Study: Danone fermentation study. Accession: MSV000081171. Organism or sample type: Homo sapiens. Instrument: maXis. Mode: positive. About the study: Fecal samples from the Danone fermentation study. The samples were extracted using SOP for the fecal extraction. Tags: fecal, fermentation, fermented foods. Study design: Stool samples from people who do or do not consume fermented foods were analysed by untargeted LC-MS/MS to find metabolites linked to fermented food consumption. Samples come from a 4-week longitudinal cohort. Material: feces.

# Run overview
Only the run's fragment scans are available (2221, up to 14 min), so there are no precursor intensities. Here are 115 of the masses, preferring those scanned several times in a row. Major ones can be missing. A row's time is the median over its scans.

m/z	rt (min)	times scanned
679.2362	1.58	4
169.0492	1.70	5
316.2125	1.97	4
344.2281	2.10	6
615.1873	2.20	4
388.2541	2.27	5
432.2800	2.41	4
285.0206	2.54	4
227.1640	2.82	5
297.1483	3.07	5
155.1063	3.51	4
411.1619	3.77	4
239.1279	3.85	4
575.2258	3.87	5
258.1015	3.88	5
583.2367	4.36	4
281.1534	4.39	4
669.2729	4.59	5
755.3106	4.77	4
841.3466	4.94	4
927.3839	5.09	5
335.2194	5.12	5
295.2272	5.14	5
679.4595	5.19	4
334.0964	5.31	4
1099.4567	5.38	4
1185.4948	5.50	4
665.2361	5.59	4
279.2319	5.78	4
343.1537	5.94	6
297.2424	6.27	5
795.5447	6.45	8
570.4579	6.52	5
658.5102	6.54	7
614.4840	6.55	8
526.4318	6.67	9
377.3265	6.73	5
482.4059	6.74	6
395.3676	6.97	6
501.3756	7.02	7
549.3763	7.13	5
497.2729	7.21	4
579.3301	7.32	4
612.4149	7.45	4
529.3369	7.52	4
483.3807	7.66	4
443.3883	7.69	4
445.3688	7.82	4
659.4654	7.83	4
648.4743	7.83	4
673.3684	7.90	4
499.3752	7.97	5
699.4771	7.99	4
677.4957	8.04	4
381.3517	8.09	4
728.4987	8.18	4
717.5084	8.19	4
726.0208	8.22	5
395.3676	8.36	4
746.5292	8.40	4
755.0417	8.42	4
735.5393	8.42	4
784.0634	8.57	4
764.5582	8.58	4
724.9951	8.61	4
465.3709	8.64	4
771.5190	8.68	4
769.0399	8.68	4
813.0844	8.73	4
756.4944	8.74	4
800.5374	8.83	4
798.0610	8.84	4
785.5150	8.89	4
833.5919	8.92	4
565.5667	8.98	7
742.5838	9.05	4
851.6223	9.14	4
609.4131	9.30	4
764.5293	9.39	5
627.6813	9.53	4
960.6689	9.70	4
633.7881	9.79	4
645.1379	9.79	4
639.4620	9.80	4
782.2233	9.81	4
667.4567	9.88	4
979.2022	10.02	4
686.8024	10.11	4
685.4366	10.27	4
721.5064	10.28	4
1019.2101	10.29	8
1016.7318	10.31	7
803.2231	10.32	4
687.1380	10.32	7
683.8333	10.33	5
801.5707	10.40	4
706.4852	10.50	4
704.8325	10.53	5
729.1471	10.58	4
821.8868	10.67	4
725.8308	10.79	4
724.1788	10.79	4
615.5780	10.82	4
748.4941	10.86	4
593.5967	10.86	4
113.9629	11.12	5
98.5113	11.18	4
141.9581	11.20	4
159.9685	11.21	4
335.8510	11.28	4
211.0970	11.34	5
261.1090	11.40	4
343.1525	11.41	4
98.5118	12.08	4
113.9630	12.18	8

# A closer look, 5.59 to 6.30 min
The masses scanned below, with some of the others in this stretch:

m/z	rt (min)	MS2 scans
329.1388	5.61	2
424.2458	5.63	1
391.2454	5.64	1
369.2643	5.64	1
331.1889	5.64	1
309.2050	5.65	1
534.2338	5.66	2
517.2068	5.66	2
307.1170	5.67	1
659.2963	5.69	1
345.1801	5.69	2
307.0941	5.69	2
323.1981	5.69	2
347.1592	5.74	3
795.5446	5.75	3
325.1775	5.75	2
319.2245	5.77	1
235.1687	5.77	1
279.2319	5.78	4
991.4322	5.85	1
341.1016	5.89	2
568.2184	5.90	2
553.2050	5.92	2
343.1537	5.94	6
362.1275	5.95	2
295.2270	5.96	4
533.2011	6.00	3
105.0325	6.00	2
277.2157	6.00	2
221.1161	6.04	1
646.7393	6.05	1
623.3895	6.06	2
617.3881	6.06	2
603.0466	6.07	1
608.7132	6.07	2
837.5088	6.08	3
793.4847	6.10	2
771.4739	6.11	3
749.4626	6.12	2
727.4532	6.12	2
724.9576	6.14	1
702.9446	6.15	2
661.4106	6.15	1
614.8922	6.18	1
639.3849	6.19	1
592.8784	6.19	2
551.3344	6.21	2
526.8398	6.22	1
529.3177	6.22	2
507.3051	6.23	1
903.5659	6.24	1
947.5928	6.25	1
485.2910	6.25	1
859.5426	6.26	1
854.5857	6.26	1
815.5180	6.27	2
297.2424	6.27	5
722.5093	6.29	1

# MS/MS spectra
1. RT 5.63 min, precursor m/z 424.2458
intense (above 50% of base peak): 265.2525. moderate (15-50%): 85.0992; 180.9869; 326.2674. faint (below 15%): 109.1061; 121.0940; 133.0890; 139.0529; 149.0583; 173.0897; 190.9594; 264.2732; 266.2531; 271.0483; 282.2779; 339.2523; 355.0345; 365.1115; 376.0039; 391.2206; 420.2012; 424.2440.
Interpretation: Likely formula C19H38NO7P ([M+H]+, ion C19H39NO7P+). This scan alone may not settle the call. (p = 0.70).
Candidates for C19H38NO7P [M+H]+, with the chance of each:
2-(hexadecanoylamino)-3-phosphonooxypropanoic acid, CCCCCCCCCCCCCCCC(=O)NC(COP(=O)(O)O)C(=O)O: 0.24
[(2S)-2-(dodecanoylamino)-3-phosphonooxypropyl] butanoate, CCCCCCCCCCCC(=O)NC(COC(=O)CCC)COP(=O)(O)O: 0.05
none of these: 0.71
Peak formulas, by exact mass:
424.2440: C19H39NO7P+ (precursor)
326.2674: C19H36NO3+
282.2779: C18H36NO+
265.2525: C18H33O+
133.0890: C9H11N+•

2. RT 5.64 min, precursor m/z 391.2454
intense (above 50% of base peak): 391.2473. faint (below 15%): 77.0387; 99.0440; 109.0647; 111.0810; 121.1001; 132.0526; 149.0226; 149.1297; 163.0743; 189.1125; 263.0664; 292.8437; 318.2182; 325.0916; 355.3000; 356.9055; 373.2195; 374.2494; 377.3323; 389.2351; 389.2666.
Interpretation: Small ions: 121.1001 C9H13+, 111.0810 C7H11O+, 77.0387 C6H5+.

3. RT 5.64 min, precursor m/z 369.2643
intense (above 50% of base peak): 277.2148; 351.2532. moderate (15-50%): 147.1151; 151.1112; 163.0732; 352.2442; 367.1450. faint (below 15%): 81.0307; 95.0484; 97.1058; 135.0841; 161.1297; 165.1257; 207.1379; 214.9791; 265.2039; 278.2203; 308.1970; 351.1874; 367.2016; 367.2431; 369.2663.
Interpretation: Likely formula C21H36O5 ([M+H]+, ion C21H37O5+). (p = 0.75).
Peak formulas, by exact mass:
369.2663: C21H37O5+ (precursor)
351.2532: C21H35O4+
277.2148: C18H29O2+
207.1379: C13H19O2+
151.1112: C10H15O+
95.0484: C6H7O+

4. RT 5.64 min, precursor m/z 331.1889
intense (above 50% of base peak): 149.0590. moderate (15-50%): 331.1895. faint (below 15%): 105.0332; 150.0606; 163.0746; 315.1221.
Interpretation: Tentative composition C20H27O4+. This scan alone may not settle the call. (p = 0.87).
Peak formulas, by exact mass:
331.1895: C20H27O4+ (precursor)
163.0746: C10H11O2+
149.0590: C9H9O2+

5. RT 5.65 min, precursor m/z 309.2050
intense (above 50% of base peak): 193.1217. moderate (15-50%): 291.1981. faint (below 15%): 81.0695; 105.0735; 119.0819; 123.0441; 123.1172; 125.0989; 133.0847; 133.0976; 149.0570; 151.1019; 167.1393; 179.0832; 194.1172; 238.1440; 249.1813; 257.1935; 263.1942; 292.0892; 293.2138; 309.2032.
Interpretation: Probably FA 18:4;O2, C18H28O4, as [M+H]+. This scan alone may not settle the call. (p = 0.77).
Peak formulas, by exact mass:
309.2032: C18H29O4+ (precursor)
193.1217: C12H17O2+
123.1172: C9H15+
123.0441: C7H7O2+
81.0695: C6H9+

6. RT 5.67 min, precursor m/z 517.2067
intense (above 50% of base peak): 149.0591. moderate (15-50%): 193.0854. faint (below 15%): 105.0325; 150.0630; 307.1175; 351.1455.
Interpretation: Tentative composition C27H33O10+. (p = 0.90). Class: Benzene and substituted derivatives.
Candidates for C27H32O10 [M+H]+, with the chance of each:
O=C(CCCC(=O)OCCOCCOC(=O)c1ccccc1)OCCOCCOC(=O)c1ccccc1 (in silico): 0.15
CC(C)(C(=O)OCCOCCOC(=O)c1ccccc1)C(=O)OCCOCCOC(=O)c1ccccc1 (in silico): 0.03
none of these: 0.82
Peak formulas, by exact mass:
307.1175: C16H19O6+
193.0854: C11H13O3+
149.0591: C9H9O2+

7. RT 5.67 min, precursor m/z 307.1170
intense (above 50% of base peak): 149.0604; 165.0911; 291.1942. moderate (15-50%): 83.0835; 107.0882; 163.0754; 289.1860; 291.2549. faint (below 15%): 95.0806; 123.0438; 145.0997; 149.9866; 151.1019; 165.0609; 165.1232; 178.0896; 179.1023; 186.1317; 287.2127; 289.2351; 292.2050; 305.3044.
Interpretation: Tentative composition C16H19O6+.

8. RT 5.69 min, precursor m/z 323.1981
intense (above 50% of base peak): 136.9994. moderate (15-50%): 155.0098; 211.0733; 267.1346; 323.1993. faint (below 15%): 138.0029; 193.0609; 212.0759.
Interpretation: [M+H]+ of C15H31O5P, probably butyl 3-dibutoxyphosphorylpropanoate, CCCCOC(=O)CCP(=O)(OCCCC)OCCCC. (p = 0.73). Class: Organic phosphonic acids and derivatives.
Candidates for C15H31O5P [M+H]+, with the chance of each:
butyl 3-dibutoxyphosphorylpropanoate, CCCCOC(=O)CCP(=O)(OCCCC)OCCCC: 0.73
none of these: 0.27
Peak formulas, by exact mass:
323.1993: C15H32O5P+ (precursor)
267.1346: C11H24O5P+
211.0733: C7H16O5P+
155.0098: C3H8O5P+
136.9994: C3H6O4P+

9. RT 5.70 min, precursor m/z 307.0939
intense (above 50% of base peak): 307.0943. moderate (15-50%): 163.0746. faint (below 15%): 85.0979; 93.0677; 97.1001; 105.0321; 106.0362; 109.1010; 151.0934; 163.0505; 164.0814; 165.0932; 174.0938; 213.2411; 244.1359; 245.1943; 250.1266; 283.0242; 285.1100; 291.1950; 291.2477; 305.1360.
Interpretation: Likely formula C17H16O4 ([M+Na]+, ion C17H16NaO4+). (p = 0.73).
Candidates for C17H16O4 [M+Na]+, with the chance of each:
CC(COC(=O)c1ccccc1)OC(=O)c1ccccc1: 0.24
3-benzoyloxypropyl benzoate, O=C(OCCCOC(=O)c1ccccc1)c1ccccc1: 0.15
none of these: 0.61
Peak formulas, by exact mass:
307.0943: C17H16NaO4+ (precursor)
163.0746: C10H11O2+

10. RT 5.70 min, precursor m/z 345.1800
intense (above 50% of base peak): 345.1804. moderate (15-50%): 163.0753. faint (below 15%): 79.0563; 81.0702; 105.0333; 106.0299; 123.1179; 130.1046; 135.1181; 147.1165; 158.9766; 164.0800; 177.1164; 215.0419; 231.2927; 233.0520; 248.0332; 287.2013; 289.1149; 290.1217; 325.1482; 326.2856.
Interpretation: Elutes with scan 8, and the two masses fit one molecule, C15H31O5P, as [M+H]+ there and [M+Na]+ here. Without that clue: Likely formula C19H24N2O4 ([M+H]+, ion C19H25N2O4+). This scan alone may not settle the call. (p = 0.78).
Peak formulas, by exact mass:
345.1804: C19H25N2O4+ (precursor)
163.0753: C10H11O2+
147.1165: C11H15+
105.0333: C7H5O+
81.0702: C6H9+

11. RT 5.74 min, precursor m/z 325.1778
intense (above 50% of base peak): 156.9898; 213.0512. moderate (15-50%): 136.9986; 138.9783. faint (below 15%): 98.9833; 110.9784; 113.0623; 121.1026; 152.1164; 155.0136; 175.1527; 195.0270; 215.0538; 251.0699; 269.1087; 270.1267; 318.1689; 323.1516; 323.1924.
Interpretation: Tentative composition C14H30O6P+. This scan alone may not settle the call. (p = 0.80).
Peak formulas, by exact mass:
213.0512: C6H14O6P+
156.9898: C2H6O6P+
138.9783: C2H4O5P+
136.9986: C3H6O4P+
98.9833: H4O4P+

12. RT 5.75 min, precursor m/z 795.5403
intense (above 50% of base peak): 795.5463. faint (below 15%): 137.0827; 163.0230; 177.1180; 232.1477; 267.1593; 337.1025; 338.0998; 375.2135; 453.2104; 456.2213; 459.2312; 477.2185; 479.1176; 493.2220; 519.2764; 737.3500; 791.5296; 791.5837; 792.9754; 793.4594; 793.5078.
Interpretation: Tentative composition C39H80NaO14+. Another ion of the same compound would help confirm this.

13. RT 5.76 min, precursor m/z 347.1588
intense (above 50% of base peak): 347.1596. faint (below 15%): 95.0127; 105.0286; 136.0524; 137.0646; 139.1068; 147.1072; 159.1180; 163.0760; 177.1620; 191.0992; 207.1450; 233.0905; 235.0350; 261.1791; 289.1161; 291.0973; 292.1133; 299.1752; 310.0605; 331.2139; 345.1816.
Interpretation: Tentative composition C14H29NaO6P+. This scan alone may not settle the call.

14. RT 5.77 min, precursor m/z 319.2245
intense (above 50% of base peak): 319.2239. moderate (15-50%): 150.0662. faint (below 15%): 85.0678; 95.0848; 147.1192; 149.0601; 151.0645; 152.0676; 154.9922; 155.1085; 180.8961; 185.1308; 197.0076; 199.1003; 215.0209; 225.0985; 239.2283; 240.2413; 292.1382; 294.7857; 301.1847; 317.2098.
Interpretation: Tentative composition C18H32NaO3+. This scan alone may not settle the call.

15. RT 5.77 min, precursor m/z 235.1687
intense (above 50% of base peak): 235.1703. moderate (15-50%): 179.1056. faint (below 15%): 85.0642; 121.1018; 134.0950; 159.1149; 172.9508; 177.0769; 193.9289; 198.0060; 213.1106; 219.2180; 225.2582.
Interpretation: Likely formula C15H22O2 ([M+H]+, ion C15H23O2+).

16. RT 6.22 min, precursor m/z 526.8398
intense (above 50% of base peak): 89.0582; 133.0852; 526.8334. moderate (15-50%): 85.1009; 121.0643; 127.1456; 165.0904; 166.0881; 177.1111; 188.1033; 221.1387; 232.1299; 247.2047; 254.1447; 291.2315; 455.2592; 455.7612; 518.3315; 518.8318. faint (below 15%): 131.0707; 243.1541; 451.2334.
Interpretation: Small ions: 131.0707 C6H11O3+, 85.1009 C6H13+.

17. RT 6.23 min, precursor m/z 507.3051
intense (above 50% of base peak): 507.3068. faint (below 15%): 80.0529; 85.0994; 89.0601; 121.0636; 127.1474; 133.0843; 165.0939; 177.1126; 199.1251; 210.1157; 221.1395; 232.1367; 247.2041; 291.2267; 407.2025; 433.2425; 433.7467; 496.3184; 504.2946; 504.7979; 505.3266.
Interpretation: Small ions: 127.1474 C9H19+, 89.0601 C4H9O2+. Often a marker: 89.0601 (polyethylene glycol unit); isomers are possible.

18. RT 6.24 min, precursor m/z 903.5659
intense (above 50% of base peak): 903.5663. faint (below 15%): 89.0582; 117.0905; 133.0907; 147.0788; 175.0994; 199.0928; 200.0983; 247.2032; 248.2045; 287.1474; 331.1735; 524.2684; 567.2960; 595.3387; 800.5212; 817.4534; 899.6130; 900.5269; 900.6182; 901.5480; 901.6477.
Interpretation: Tentative composition C45H84NaO16+. Another ion of the same compound would help confirm this.

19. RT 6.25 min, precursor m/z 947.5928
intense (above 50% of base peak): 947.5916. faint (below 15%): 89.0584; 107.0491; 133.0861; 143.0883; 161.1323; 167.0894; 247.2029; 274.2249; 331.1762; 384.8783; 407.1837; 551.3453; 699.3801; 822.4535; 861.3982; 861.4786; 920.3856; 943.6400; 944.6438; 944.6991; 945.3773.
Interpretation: Small ions: 161.1323 C12H17+, 133.0861 C6H13O3+, 107.0491 C7H7O+. Often a marker: 133.0861 (polyethylene glycol unit); isomers are possible.

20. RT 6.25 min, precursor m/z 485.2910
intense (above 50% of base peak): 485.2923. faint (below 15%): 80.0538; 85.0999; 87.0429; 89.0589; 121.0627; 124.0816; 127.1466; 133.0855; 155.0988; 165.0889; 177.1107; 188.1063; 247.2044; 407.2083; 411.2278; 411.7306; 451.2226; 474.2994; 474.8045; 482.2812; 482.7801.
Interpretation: Small ions: 89.0589 C4H9O2+. Often a marker: 89.0589 (polyethylene glycol unit); isomers are possible.

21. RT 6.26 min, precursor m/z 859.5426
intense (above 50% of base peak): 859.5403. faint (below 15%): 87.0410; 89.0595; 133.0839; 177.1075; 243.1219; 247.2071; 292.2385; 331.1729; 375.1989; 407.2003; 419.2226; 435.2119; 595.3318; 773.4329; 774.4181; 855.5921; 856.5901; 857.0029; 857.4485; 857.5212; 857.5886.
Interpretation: Tentative composition C43H80NaO15+. Another ion of the same compound would help confirm this.

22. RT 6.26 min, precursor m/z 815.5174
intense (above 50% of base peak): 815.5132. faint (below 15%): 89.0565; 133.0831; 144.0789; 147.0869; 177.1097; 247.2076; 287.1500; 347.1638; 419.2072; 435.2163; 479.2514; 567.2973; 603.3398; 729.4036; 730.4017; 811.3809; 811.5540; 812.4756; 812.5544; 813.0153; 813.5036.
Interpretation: Tentative composition C41H76NaO14+. Another ion of the same compound would help confirm this.

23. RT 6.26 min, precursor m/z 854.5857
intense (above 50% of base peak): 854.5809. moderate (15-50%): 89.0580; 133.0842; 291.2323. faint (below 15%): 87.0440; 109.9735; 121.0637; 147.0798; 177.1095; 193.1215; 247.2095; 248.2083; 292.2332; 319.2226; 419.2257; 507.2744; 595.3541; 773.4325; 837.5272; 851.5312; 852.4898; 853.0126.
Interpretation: Tentative composition C43H84NO15+.

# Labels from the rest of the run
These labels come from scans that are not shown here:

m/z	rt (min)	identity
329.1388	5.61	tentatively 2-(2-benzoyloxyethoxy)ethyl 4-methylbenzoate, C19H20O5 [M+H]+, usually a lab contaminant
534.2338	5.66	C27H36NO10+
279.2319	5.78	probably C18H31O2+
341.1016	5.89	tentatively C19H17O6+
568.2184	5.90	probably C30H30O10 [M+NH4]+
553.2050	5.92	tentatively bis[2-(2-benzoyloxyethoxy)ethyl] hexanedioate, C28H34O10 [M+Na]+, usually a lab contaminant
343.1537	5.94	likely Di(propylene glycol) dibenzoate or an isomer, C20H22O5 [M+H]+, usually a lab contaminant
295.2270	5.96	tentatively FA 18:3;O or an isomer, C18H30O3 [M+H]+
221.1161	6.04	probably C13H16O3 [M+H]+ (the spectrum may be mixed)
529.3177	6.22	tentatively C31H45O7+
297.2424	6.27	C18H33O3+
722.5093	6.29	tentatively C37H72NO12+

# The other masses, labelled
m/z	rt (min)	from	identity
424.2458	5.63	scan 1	probably C19H38NO7P [M+H]+
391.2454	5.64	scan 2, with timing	probably [M+Na]+ of the molecule that gives 369.2643 (C21H36O5)
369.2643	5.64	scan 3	probably C21H36O5 [M+H]+
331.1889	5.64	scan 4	tentatively C20H27O4+
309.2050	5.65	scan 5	likely FA 18:4;O2, C18H28O4 [M+H]+
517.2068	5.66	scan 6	tentatively C27H33O10+
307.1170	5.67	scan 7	tentatively C16H19O6+
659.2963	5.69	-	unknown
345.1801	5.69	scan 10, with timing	probably C19H24N2O4 [M+H]+, though it may just be [M+Na]+ of the molecule that gives 323.1981 (likely butyl 3-dibutoxyphosphorylpropanoate), usually a lab contaminant
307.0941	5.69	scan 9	probably C17H16O4 [M+Na]+
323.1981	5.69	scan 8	likely butyl 3-dibutoxyphosphorylpropanoate, C15H31O5P [M+H]+, usually a lab contaminant
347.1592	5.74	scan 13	tentatively C14H29NaO6P+
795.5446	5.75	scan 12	tentatively C39H80NaO14+
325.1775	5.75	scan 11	tentatively C14H30O6P+
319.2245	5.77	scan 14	tentatively C18H32NaO3+
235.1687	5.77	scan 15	probably C15H22O2 [M+H]+
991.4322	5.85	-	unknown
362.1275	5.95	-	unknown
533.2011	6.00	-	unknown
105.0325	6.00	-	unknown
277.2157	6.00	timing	probably [M+H-H2O]+ of the molecule that gives 295.2270 (tentatively FA 18:3;O or an isomer)
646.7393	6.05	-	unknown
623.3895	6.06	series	likely a PEG-type polymer or detergent, one of a series with steps of C2H4O
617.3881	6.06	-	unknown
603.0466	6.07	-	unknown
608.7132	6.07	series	likely a PEG-type polymer or detergent, one of a series with steps of C2H4O
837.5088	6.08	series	likely a PEG-type polymer or detergent, one of a series with steps of C2H4O
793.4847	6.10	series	likely a PEG-type polymer or detergent, one of a series with steps of C2H4O
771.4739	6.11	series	likely a PEG-type polymer or detergent, one of a series with steps of C2H4O
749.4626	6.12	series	likely a PEG-type polymer or detergent, one of a series with steps of C2H4O
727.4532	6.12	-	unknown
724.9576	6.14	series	likely a PEG-type polymer or detergent, one of a series with steps of C2H4O
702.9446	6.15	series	likely a PEG-type polymer or detergent, one of a series with steps of C2H4O
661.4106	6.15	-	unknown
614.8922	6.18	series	likely a PEG-type polymer or detergent, one of a series with steps of C2H4O
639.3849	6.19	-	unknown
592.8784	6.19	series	likely a PEG-type polymer or detergent, one of a series with steps of C2H4O
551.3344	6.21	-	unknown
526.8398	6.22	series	likely a PEG-type polymer or detergent, one of a series with steps of C2H4O
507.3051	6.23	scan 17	unknown
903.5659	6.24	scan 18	tentatively C45H84NaO16+
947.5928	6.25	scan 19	unknown
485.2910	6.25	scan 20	unknown
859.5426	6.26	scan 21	tentatively C43H80NaO15+
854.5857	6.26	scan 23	tentatively C43H84NO15+
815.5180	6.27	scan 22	tentatively C41H76NaO14+

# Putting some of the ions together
- At 5.64 min, 2 masses probably come from one molecule, C21H36O5: 369.2643 [M+H]+ and 391.2454 [M+Na]+.
- At 5.96 min, 2 masses probably come from one molecule, tentatively FA 18:3;O or an isomer (C18H30O3): 295.2270 [M+H]+ and 277.2157 [M+H-H2O]+.